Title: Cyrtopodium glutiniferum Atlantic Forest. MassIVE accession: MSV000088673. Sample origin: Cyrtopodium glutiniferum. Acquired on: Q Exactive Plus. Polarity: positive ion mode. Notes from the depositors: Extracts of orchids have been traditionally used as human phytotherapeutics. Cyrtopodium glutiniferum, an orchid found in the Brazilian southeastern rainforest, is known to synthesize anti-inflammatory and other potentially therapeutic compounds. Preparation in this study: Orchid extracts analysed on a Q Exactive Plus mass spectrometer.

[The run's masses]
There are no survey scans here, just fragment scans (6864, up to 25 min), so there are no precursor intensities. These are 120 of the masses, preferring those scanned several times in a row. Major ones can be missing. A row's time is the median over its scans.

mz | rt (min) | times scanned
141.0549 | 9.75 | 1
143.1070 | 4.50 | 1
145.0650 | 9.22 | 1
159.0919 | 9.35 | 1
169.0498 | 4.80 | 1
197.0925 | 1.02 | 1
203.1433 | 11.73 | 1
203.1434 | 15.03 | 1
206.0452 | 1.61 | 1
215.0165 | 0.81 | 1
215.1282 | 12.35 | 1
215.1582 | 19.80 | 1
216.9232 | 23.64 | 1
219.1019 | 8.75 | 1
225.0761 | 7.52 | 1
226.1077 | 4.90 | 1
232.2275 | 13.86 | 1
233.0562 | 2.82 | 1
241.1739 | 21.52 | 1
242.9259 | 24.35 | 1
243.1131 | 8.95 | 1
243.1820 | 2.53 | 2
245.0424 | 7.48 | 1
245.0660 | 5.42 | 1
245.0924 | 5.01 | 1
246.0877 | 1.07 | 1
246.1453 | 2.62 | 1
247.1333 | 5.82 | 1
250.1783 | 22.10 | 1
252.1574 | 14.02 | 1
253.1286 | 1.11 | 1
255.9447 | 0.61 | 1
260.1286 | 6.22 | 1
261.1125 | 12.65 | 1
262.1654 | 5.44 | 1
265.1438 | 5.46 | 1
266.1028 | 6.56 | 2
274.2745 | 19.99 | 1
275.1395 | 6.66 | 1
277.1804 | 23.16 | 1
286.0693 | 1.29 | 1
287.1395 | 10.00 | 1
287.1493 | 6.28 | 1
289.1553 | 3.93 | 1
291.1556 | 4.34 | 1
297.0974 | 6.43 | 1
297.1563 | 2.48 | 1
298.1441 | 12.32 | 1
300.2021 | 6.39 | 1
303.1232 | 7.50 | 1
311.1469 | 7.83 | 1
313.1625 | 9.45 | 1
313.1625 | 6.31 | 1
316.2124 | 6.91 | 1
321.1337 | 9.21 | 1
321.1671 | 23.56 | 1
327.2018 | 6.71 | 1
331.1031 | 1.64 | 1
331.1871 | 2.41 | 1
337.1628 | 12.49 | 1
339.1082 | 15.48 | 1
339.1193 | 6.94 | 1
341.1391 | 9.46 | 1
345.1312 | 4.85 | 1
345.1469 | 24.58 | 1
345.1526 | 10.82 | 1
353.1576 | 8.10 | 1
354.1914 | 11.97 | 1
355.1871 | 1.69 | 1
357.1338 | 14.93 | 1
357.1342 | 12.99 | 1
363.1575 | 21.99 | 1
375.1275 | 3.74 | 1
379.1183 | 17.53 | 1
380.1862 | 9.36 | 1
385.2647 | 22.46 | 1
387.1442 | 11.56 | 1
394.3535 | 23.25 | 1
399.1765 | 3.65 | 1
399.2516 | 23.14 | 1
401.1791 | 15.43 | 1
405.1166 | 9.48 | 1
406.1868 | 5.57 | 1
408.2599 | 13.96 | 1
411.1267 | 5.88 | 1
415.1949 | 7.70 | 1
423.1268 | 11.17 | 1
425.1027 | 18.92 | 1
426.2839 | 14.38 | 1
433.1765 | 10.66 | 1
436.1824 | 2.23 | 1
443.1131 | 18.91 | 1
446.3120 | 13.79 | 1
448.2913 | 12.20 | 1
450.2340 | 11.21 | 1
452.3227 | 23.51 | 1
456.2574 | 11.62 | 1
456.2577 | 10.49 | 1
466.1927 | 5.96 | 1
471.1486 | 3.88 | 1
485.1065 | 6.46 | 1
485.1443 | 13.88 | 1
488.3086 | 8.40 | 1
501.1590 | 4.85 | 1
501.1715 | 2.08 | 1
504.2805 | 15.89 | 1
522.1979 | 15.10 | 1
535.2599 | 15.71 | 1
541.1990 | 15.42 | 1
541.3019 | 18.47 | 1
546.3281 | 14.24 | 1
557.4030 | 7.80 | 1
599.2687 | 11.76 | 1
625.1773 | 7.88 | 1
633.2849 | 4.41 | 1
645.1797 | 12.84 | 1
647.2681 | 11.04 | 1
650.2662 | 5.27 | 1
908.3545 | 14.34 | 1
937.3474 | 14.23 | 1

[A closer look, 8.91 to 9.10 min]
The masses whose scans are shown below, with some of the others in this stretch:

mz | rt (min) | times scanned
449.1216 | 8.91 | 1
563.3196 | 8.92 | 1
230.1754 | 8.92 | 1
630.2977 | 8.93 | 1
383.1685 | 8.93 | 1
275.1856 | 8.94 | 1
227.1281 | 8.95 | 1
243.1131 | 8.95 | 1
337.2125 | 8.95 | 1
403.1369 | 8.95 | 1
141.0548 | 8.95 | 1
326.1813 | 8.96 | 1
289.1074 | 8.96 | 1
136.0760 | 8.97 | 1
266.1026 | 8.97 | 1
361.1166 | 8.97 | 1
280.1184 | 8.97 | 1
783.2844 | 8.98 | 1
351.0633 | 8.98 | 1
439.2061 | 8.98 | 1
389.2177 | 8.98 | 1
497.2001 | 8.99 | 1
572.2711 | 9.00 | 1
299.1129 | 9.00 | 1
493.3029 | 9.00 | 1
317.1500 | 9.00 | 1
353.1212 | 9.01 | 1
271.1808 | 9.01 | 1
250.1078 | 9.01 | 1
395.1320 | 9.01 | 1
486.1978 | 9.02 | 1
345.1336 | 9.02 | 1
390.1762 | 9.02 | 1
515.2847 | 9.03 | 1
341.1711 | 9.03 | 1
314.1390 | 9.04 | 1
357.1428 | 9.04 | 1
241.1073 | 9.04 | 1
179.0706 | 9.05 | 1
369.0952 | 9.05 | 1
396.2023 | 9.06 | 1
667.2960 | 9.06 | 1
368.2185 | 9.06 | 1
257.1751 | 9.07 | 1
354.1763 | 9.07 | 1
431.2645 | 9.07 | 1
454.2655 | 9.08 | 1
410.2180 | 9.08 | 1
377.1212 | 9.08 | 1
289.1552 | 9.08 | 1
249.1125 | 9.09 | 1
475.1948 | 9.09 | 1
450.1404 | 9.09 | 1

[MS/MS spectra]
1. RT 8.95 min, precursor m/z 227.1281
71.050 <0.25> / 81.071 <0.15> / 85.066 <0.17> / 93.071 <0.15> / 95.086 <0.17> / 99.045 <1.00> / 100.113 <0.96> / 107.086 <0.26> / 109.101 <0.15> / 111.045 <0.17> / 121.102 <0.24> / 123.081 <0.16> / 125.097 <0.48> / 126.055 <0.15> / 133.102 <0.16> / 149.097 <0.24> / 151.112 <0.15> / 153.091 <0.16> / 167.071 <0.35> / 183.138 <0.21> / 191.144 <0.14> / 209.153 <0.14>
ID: C12H19O4+; most likely C12H18O4 as [M+H]+. No structure assigned. Confidence 0.95.
Peaks:
71.050 = C4H7O+
81.071 = C6H9+
85.066 = C5H9O+
93.071 = C7H9+
95.086 = C7H11+
99.045 = C5H7O2+
107.086 = C8H11+
109.101 = C8H13+
111.045 = C6H7O2+
121.102 = C9H13+
123.081 = C8H11O+
125.097 = C8H13O+
133.102 = C10H13+
149.097 = C10H13O+
151.112 = C10H15O+
153.091 = C9H13O2+
167.071 = C9H11O3+
183.138 = C11H19O2+

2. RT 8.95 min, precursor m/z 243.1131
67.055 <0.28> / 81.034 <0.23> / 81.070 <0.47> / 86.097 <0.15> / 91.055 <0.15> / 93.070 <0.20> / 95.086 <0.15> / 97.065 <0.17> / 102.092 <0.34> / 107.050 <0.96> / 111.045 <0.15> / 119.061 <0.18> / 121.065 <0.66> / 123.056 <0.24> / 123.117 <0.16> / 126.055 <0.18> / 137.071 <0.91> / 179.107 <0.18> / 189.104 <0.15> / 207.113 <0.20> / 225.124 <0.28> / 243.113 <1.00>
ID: Tentative composition C14H15N2O2+. Confidence 0.79.
Peaks:
67.055 = C5H7+
81.034 = C5H5O+
81.070 = C6H9+
91.055 = C7H7+
93.070 = C7H9+
95.086 = C7H11+
97.065 = C6H9O+
107.050 = C7H7O+
111.045 = C6H7O2+
119.061 = C7H7N2+
121.065 = C8H9O+
123.056 = C6H7N2O+
126.055 = C6H8NO2+
137.071 = C7H9N2O+
189.104 = C11H13N2O+
243.113 = precursor

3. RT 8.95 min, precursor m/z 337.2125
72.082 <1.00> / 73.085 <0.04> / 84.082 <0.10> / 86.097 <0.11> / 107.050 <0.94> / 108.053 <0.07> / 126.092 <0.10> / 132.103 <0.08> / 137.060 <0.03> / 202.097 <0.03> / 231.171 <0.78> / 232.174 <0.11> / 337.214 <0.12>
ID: C18H29N2O4+; most likely C18H28N2O4 as [M+H]+. No structure assigned. Confidence 0.99. Likely class: Carboxylic acids and derivatives.
Peaks:
72.082 = C4H10N+
84.082 = C5H10N+
86.097 = C5H12N+
107.050 = C7H7O+
126.092 = C7H12NO+
132.103 = C6H14NO2+
231.171 = C11H23N2O3+
337.214 = precursor

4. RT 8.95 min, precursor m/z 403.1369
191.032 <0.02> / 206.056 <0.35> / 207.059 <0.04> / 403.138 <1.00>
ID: Tentatively COc1cc(C(O)C(CO)Oc2c(OC)cc(CO)cc2OC)ccc1O or a related isomer (C19H24O8, [M+Na]+). Confidence 0.52. Likely class: Dibenzylbutane lignans.
Ranked candidates for C19H24O8 [M+Na]+:
COc1cc(C(O)C(CO)Oc2c(OC)cc(CO)cc2OC)ccc1O: 0.48
something else: 0.52
Peaks:
191.032 = C8H8NaO4+
206.056 = C9H11NaO4+•
403.138 = precursor

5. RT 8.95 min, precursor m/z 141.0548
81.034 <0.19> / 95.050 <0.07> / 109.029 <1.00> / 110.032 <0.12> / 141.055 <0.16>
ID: C7H9O3+; most likely C7H8O3 as [M+H]+. No structure assigned. Confidence 1.00. Likely class: Phenols.
Ranked candidates for C7H8O3 [M+H]+:
3-Methoxycatechol, COc1cccc(O)c1O: 0.38
3-hydroxy-6-methoxycyclohexa-2,4-dien-1-one, COC1C=CC(O)=CC1=O: 0.22
2-methoxycyclohex-4-ene-1,3-dione, COC1C(=O)C=CCC1=O: 0.14
4-hydroxy-5-methoxycyclohexa-2,4-dien-1-one, COC1=C(O)C=CC(=O)C1: 0.09
4-Methoxybenzene-1,2-diol, COc1ccc(O)c(O)c1: 0.04
something else: 0.13
Peaks:
81.034 = C5H5O+
95.050 = C6H7O+
109.029 = C6H5O2+
141.055 = precursor

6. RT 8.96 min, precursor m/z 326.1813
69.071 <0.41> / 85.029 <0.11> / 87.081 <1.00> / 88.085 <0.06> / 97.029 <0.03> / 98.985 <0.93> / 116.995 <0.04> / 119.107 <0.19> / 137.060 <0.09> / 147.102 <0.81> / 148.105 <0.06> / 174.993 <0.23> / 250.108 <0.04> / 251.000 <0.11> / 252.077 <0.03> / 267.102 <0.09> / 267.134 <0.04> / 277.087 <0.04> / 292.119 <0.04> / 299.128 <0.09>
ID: C13H28NO8+; most likely C13H24O8 as [M+NH4]+. No structure assigned. Confidence 0.98.
Peaks:
69.071 = C5H9+
85.029 = C4H5O2+
87.081 = C5H11O+
119.107 = C6H15O2+
137.060 = C8H9O2+
147.102 = C7H15O3+

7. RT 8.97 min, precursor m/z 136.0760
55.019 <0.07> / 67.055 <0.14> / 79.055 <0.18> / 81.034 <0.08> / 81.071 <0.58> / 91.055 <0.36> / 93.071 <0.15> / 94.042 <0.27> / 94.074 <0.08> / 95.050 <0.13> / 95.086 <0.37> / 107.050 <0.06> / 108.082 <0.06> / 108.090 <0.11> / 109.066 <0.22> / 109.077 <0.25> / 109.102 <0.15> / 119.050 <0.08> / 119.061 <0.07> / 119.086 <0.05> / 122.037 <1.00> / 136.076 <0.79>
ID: The ion is C8H10NO+. Confidence 1.00.
Peaks:
55.019 = C3H3O+
67.055 = C5H7+
79.055 = C6H7+
81.034 = C5H5O+
81.071 = C6H9+
91.055 = C7H7+
93.071 = C7H9+
94.042 = C6H6O+•
95.050 = C6H7O+
107.050 = C7H7O+
108.082 = C7H10N+
109.066 = C7H9O+
119.050 = C8H7O+
136.076 = precursor

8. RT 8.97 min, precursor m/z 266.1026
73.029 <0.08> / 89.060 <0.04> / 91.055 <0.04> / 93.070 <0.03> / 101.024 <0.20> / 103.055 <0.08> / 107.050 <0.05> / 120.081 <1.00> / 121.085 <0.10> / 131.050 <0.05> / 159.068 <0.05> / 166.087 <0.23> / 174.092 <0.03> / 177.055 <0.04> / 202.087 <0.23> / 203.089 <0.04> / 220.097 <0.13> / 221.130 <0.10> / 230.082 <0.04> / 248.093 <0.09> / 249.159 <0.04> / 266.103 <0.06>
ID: [M+H]+ of C13H15NO5, probably N-succinyl-phenylalanine, O=C(O)CCC(=O)NC(Cc1ccccc1)C(=O)O. Confidence 0.72. Likely class: Carboxylic acids and derivatives.
Ranked candidates for C13H15NO5 [M+H]+:
N-succinyl-phenylalanine, O=C(O)CCC(=O)NC(Cc1ccccc1)C(=O)O: 0.72
something else: 0.28
Peaks:
73.029 = C3H5O2+
91.055 = C7H7+ benzyl/tropylium
101.024 = C4H5O3+
103.055 = C8H7+
107.050 = C7H7O+
120.081 = C8H10N+ phenylalanine immonium
131.050 = C9H7O+
166.087 = C9H12NO2+
202.087 = C12H12NO2+
220.097 = C12H14NO3+
248.093 = C13H14NO4+
266.103 = precursor

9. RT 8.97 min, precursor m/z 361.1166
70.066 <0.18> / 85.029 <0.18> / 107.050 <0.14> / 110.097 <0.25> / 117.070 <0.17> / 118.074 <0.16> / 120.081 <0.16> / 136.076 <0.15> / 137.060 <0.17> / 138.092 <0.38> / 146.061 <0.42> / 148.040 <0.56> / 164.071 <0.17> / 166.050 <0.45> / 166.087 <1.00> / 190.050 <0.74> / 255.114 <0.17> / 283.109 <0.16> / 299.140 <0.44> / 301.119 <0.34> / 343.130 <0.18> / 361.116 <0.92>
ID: Fragments with one fitting formula: 148.040 C8H6NO2+, 146.061 C9H8NO+, 138.092 C8H12NO+, 136.076 C8H10NO+, 120.081 C8H10N+, 117.070 C9H9+, 110.097 C7H12N+, 107.050 C7H7O+, 85.029 C4H5O2+. Commonly read as 120.081 (phenylalanine immonium), though other structures fit.

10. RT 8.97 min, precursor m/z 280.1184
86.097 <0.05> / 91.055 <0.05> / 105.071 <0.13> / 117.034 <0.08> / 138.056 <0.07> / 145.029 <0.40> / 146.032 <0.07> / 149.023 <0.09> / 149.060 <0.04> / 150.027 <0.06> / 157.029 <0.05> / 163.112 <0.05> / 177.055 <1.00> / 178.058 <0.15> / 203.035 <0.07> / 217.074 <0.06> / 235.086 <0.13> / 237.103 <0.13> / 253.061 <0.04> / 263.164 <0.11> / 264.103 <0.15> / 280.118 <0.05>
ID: Tentative composition C14H18NO5+. Confidence 0.70.
Peaks:
86.097 = C5H12N+
91.055 = C7H7+
105.071 = C8H9+
117.034 = C8H5O+
138.056 = C7H8NO2+
145.029 = C9H5O2+
149.023 = C8H5O3+
149.060 = C9H9O2+
163.112 = C11H15O+
177.055 = C10H9O3+
203.035 = C11H7O4+
235.086 = C12H13NO4+•
280.118 = precursor

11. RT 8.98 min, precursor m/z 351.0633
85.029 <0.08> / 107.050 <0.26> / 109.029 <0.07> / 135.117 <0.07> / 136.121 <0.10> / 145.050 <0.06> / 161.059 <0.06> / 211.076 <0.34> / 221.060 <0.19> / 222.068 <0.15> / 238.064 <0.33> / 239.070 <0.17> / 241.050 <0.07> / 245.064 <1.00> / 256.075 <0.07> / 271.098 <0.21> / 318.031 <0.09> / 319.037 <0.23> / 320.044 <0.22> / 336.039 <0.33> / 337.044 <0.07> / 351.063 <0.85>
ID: Mass differences fit CH4O to 319.037, HPO3 to 271.098. Fragments with one fitting formula: 109.029 C6H5O2+, 107.050 C7H7O+, 85.029 C4H5O2+.

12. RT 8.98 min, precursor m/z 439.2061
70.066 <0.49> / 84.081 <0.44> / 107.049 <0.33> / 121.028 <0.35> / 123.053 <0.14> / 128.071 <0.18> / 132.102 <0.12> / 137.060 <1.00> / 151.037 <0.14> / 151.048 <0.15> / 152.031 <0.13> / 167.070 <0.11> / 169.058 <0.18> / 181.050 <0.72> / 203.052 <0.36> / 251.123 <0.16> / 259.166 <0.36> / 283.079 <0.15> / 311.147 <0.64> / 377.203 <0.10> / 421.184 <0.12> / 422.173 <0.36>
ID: Fragments with one fitting formula: 128.071 C6H10NO2+, 107.049 C7H7O+, 84.081 C5H10N+, 70.066 C4H8N+. Commonly read as 84.081 (lysine or pipecolate immonium), 70.066 (proline immonium), though other structures fit.

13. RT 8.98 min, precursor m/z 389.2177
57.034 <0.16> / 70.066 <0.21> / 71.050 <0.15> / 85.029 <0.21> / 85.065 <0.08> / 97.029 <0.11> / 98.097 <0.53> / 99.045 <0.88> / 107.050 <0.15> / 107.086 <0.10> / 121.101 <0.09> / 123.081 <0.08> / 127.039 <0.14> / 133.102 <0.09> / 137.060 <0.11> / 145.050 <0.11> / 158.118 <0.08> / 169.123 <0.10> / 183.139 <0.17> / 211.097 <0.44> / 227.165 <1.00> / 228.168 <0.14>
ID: Mass differences fit C6H10O5 to 227.165. Fragments with one fitting formula: 169.123 C10H17O2+, 145.050 C6H9O4+, 137.060 C8H9O2+, 133.102 C10H13+, 127.039 C6H7O3+, 123.081 C8H11O+, 121.101 C9H13+, 107.086 C8H11+, 107.050 C7H7O+, 99.045 C5H7O2+, 98.097 C6H12N+, 97.029 C5H5O2+, 85.065 C5H9O+, 85.029 C4H5O2+, 71.050 C4H7O+, 70.066 C4H8N+. Commonly read as 70.066 (proline immonium), though other structures fit.

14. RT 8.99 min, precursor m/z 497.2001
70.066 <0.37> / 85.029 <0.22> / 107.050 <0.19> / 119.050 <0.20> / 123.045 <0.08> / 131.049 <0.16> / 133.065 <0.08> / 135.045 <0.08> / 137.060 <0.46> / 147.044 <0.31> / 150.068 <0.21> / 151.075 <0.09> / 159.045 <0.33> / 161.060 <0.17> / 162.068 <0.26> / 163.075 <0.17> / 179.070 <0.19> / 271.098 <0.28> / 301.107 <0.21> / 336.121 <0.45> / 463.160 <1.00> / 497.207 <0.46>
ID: Fragments with one fitting formula: 137.060 C8H9O2+, 131.049 C9H7O+, 123.045 C7H7O2+, 107.050 C7H7O+, 85.029 C4H5O2+.

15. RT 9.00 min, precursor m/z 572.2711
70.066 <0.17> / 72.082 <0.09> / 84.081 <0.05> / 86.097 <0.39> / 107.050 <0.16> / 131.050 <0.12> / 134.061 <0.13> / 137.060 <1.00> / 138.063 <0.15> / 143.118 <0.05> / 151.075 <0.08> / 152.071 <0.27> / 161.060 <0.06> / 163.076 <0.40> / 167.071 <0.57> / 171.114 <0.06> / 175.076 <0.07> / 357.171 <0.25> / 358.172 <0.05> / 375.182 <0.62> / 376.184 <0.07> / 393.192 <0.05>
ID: The ion is C27H42NO12+. Confidence 1.00. Likely class: Lignan glycosides.
Peaks:
107.050 = C7H7O+
131.050 = C9H7O+
137.060 = C8H9O2+
151.075 = C9H11O2+
152.071 = C8H10NO2+
161.060 = C10H9O2+
163.076 = C10H11O2+
167.071 = C9H11O3+
175.076 = C11H11O2+
375.182 = C21H27O6+

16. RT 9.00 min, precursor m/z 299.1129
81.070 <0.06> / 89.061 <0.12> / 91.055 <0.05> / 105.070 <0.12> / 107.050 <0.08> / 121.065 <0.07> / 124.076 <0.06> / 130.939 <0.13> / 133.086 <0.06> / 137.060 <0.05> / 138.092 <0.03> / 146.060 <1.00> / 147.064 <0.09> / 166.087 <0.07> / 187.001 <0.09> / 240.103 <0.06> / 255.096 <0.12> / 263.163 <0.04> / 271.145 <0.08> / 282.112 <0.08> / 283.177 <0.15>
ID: Fragments with one fitting formula: 146.060 C9H8NO+, 133.086 C6H13O3+, 124.076 C7H10NO+, 121.065 C8H9O+, 107.050 C7H7O+, 105.070 C8H9+, 91.055 C7H7+, 89.061 C4H9O2+, 81.070 C6H9+.

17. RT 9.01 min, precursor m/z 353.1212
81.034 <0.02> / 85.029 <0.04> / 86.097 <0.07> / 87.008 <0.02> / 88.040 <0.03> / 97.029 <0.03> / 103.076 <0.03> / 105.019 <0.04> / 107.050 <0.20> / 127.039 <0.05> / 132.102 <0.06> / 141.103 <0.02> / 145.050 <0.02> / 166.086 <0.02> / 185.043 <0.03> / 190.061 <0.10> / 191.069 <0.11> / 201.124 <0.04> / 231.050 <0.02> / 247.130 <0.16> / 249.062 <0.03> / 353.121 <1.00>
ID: Mass differences fit C6H10O5 to 191.069. Fragments with one fitting formula: 145.050 C6H9O4+, 141.103 C7H13N2O+, 132.102 C6H14NO2+, 127.039 C6H7O3+, 107.050 C7H7O+, 105.019 C3H5O4+, 103.076 C5H11O2+, 97.029 C5H5O2+, 88.040 C3H6NO2+, 87.008 C3H3O3+, 86.097 C5H12N+, 85.029 C4H5O2+, 81.034 C5H5O+. Commonly read as 86.097 (leucine or isoleucine immonium), though other structures fit.

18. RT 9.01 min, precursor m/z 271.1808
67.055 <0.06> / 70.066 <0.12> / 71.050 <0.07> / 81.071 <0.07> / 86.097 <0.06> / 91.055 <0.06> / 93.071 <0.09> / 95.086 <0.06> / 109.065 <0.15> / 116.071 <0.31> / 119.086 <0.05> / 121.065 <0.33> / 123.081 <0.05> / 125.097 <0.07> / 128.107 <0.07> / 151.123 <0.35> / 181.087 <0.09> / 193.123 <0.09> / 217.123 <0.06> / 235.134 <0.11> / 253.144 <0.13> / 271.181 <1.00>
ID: Fragments with one fitting formula: 151.123 C9H15N2+, 125.097 C8H13O+, 123.081 C8H11O+, 121.065 C8H9O+, 119.086 C9H11+, 109.065 C7H9O+, 95.086 C7H11+, 93.071 C7H9+, 91.055 C7H7+, 86.097 C5H12N+, 81.071 C6H9+, 71.050 C4H7O+. Commonly read as 91.055 (benzyl or tropylium), 86.097 (leucine or isoleucine immonium), though other structures fit.

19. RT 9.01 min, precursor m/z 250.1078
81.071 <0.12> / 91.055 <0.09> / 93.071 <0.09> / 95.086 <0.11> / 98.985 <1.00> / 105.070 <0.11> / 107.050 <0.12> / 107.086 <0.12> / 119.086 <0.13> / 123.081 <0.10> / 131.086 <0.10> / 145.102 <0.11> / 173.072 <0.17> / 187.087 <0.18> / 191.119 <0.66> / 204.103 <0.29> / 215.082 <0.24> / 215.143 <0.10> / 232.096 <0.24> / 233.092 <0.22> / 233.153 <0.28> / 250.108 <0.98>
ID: Tentative composition C13H16NO4+. Another ion of the same compound would help confirm this.

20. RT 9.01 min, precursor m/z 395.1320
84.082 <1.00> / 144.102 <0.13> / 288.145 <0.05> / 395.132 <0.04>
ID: Fragments with one fitting formula: 144.102 C7H14NO2+, 84.082 C5H10N+. Commonly read as 84.082 (lysine or pipecolate immonium), though other structures fit.

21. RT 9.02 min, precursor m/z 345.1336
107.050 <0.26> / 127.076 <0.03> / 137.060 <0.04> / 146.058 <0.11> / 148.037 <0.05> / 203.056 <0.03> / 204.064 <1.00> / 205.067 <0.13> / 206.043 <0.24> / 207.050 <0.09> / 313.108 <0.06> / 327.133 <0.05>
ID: Ranked ion formulas (unconfirmed): C19H21O6+ 0.86. The first would be C19H20O6 as [M+H]+. Under C19H21O6+: fragment formulas: 313.108 C18H17O5+, 137.060 C8H9O2+, 107.050 C7H7O+.

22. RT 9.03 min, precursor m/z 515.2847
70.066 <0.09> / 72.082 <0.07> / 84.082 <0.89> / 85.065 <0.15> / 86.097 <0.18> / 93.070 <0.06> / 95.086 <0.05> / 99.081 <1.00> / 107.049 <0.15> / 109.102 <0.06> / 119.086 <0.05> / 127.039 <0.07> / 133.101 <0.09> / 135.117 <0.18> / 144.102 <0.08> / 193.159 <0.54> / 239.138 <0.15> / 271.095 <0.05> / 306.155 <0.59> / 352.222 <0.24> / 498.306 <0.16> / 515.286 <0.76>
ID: C25H40N4NaO6+; most likely C25H40N4O6 as [M+Na]+. No structure assigned. Confidence 0.92. Likely class: Polypeptides. This scan alone may not settle the call.
Peaks:
70.066 = C4H8N+
72.082 = C4H10N+
84.082 = C5H10N+
85.065 = C5H9O+
86.097 = C5H12N+
93.070 = C7H9+
95.086 = C7H11+
99.081 = C6H11O+
107.049 = C7H7O+
109.102 = C8H13+
119.086 = C9H11+
127.039 = C6H7O3+
133.101 = C10H13+
135.117 = C10H15+
144.102 = C7H14NO2+
193.159 = C13H21O+
239.138 = C10H20N2NaO3+
271.095 = C14H16NaO4+
352.222 = C16H31N3NaO4+
515.286 = precursor

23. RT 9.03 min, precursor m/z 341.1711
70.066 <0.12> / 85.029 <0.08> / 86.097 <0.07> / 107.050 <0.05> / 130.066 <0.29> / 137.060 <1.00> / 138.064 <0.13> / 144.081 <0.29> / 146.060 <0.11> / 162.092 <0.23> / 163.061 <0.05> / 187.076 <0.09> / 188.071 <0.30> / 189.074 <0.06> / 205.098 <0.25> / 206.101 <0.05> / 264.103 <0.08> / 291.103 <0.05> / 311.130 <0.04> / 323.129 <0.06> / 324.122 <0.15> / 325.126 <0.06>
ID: C16H25N2O6+; most likely C16H21NO6 as [M+NH4]+. No structure assigned. Confidence 0.95.
Ranked candidates for C16H21NO6 [M+NH4]+:
OCC1OC(OCCc2c[nH]c3ccccc23)C(O)C(O)C1O: 0.10
OCCc1cn(C2OC(CO)C(O)C(O)C2O)c2ccccc12 (in silico): 0.03
something else: 0.87
Peaks:
70.066 = C4H8N+
85.029 = C4H5O2+
86.097 = C5H12N+
107.050 = C7H7O+
130.066 = C9H8N+
137.060 = C8H9O2+
144.081 = C10H10N+
146.060 = C9H8NO+
162.092 = C10H12NO+
163.061 = C6H11O5+
187.076 = C12H11O2+
205.098 = C11H13N2O2+

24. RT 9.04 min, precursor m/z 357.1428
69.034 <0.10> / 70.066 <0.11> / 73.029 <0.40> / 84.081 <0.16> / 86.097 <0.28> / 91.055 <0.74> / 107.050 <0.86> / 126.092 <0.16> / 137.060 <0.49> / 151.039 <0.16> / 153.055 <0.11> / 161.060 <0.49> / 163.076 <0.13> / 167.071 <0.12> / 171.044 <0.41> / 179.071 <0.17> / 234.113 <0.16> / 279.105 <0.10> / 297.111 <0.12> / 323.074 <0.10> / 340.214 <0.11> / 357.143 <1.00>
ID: The ion is C17H22N2NaO5+. Another ion of the same compound would help confirm this. Confidence 0.95.
Peaks:
69.034 = C4H5O+
70.066 = C4H8N+
73.029 = C3H5O2+
84.081 = C5H10N+
86.097 = C5H12N+
91.055 = C7H7+
107.050 = C7H7O+
126.092 = C7H12NO+
137.060 = C8H9O2+
151.039 = C8H7O3+
153.055 = C8H9O3+
161.060 = C10H9O2+
163.076 = C10H11O2+
167.071 = C9H11O3+
171.044 = C11H7O2+
179.071 = C10H11O3+
234.113 = C13H16NO3+
297.111 = C16H18NaO4+
357.143 = precursor

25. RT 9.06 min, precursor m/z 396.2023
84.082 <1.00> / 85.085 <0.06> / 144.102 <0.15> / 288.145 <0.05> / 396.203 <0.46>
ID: Tentative composition C20H30NO7+. Confidence 0.72.
Peaks:
84.082 = C5H10N+
144.102 = C7H14NO2+
288.145 = C13H22NO6+
396.203 = precursor

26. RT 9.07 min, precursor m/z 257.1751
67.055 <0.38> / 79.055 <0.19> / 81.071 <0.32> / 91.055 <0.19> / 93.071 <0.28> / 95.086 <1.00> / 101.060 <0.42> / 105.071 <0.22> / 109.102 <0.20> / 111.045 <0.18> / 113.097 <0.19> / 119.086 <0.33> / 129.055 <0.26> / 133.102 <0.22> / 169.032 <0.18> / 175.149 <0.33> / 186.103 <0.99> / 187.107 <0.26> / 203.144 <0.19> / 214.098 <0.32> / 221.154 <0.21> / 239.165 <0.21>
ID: Mass differences fit H2O to 239.165, 2 H2O to 221.154, 3 H2O to 203.144. Fragments with one fitting formula: 129.055 C6H9O3+, 113.097 C7H13O+, 111.045 C6H7O2+, 109.102 C8H13+, 101.060 C5H9O2+, 95.086 C7H11+, 93.071 C7H9+, 81.071 C6H9+, 79.055 C6H7+.

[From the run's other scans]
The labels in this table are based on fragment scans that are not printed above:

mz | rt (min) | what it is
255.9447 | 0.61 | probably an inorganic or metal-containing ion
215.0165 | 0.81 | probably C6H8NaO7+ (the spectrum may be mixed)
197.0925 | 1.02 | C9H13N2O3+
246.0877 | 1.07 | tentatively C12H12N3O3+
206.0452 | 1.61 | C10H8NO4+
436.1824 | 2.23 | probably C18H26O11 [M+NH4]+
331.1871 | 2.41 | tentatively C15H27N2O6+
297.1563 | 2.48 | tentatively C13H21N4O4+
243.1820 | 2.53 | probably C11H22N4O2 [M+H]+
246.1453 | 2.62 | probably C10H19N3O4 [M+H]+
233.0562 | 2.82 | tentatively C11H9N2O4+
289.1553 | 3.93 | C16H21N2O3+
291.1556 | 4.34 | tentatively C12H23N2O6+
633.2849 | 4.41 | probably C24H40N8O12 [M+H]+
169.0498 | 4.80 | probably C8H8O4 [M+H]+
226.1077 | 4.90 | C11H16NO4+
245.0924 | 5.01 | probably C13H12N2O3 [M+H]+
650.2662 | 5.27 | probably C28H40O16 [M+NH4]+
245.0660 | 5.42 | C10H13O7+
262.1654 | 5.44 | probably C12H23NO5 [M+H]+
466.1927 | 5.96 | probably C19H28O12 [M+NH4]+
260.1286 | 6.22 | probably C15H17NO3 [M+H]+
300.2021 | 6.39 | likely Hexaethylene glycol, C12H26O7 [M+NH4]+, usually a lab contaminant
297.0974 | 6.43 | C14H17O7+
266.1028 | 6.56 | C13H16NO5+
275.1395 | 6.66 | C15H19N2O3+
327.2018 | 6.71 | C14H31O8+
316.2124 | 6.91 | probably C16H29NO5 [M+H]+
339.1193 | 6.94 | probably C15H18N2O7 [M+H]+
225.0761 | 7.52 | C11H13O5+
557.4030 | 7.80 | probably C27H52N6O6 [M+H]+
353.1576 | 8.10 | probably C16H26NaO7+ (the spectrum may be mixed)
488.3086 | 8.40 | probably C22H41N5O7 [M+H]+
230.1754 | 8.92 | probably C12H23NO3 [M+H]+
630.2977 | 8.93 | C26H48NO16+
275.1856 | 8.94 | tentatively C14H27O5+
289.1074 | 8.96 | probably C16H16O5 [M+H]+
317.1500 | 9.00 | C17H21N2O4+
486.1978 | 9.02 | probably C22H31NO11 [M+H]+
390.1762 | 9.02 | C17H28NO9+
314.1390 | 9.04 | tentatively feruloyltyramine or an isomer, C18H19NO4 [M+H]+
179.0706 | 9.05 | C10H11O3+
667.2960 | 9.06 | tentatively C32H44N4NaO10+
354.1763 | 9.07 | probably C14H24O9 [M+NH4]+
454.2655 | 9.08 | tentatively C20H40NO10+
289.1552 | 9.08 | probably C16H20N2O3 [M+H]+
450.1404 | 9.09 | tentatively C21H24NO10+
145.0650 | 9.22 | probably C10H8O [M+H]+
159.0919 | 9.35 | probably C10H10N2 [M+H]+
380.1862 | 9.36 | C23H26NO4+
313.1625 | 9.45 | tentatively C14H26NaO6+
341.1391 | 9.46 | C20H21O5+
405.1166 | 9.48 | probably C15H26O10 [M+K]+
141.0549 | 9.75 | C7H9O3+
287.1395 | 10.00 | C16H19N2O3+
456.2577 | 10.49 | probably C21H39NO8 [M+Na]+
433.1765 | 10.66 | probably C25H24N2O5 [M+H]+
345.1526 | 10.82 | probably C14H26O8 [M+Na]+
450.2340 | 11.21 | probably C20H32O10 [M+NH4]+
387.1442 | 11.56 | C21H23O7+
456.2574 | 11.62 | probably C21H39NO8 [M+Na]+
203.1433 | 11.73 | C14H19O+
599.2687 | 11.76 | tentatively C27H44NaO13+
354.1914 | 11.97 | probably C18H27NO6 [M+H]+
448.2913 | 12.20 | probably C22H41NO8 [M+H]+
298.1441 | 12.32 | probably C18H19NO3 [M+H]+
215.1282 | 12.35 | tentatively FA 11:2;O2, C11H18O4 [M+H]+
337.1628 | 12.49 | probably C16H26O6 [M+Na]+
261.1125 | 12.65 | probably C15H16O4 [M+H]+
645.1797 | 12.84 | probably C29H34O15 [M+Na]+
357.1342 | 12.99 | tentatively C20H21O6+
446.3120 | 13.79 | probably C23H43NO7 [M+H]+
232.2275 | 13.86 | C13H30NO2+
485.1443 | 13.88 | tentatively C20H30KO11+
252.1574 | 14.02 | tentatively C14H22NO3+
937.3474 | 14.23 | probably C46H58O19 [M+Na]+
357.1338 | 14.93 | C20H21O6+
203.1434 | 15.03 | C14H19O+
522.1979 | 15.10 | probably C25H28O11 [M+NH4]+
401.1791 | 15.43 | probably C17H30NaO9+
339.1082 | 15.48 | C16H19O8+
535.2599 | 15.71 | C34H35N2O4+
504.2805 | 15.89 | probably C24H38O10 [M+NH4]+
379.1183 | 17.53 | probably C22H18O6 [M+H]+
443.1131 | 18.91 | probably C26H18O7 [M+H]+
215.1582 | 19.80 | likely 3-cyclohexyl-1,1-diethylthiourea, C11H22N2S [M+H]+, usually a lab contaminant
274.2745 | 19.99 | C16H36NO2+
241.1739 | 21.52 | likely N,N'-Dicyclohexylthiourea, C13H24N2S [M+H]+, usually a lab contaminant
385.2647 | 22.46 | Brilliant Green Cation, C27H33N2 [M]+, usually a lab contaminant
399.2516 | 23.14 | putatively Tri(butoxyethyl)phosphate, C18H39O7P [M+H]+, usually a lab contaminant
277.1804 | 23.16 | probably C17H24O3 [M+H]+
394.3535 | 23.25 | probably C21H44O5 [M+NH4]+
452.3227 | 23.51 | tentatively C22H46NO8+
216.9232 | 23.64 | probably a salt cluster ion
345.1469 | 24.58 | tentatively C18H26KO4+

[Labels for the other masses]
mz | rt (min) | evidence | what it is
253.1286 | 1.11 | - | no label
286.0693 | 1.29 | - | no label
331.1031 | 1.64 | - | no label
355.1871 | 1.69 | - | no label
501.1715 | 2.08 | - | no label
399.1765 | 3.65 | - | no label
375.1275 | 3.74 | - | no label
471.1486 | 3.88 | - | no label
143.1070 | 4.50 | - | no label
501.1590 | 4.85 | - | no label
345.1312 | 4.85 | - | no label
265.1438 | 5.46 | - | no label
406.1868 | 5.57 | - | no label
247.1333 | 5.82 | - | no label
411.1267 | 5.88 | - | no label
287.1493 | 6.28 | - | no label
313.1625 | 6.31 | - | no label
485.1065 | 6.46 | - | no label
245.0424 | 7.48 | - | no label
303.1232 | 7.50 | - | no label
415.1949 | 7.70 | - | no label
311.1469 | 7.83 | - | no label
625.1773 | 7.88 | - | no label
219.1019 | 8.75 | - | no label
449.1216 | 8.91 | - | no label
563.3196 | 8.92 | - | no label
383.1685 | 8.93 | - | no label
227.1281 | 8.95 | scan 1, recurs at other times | probably C12H18O4 [M+H]+ (perhaps background, or a peak's tail)
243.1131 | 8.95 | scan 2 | tentatively C14H15N2O2+
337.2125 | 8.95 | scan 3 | probably C18H28N2O4 [M+H]+
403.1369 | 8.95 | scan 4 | tentatively COc1cc(C(O)C(CO)Oc2c(OC)cc(CO)cc2OC)ccc1O or an isomer, C19H24O8 [M+Na]+
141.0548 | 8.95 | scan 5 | probably C7H8O3 [M+H]+
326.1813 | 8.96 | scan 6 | probably C13H24O8 [M+NH4]+
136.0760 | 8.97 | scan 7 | C8H10NO+
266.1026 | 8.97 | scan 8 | likely N-succinyl-phenylalanine, C13H15NO5 [M+H]+
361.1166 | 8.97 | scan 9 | no label
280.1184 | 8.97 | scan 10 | tentatively C14H18NO5+
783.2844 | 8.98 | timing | probably [2M+Na]+ of the molecule that gives 403.1369 (tentatively COc1cc(C(O)C(CO)Oc2c(OC)cc(CO)cc2OC)ccc1O or an isomer)
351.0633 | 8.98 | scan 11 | no label
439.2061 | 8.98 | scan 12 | no label
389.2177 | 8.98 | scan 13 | no label
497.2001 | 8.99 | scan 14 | no label
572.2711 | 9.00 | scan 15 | C27H42NO12+
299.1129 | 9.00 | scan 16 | no label
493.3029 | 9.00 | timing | probably [M+H]+ of the molecule that gives 515.2847 (C25H40N4O6)
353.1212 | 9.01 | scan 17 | no label
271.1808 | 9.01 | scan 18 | no label
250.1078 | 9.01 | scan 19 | tentatively C13H16NO4+
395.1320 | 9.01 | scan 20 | no label
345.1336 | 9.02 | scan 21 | no label
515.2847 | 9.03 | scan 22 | probably C25H40N4O6 [M+Na]+
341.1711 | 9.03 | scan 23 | probably C16H21NO6 [M+NH4]+
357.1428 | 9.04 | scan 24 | probably C17H22N2NaO5+
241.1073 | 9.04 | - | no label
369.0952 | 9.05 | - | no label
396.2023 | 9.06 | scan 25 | tentatively C20H30NO7+
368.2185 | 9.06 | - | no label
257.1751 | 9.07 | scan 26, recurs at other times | no label (perhaps background, or a peak's tail)
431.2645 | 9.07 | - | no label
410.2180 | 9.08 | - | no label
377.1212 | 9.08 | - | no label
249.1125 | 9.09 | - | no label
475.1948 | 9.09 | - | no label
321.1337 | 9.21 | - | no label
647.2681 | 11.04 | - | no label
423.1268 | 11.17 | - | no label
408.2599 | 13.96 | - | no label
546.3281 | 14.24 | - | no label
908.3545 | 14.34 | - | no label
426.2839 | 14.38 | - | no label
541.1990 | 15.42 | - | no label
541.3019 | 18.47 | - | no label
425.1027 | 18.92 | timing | probably [M+H-H2O]+ of the molecule that gives 443.1131 (C26H18O7)
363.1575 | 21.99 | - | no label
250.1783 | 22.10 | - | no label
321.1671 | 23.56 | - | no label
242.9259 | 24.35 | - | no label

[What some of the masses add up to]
- At 8.95 min, 2 masses probably come from one molecule, tentatively COc1cc(C(O)C(CO)Oc2c(OC)cc(CO)cc2OC)ccc1O or an isomer (C19H24O8): 403.1369 [M+Na]+ and 783.2844 [2M+Na]+.
- At 9.03 min, 2 masses probably come from one molecule, C25H40N4O6: 515.2847 [M+Na]+ and 493.3029 [M+H]+.
- At 18.91 min, 2 masses probably come from one molecule, C26H18O7: 443.1131 [M+H]+ and 425.1027 [M+H-H2O]+.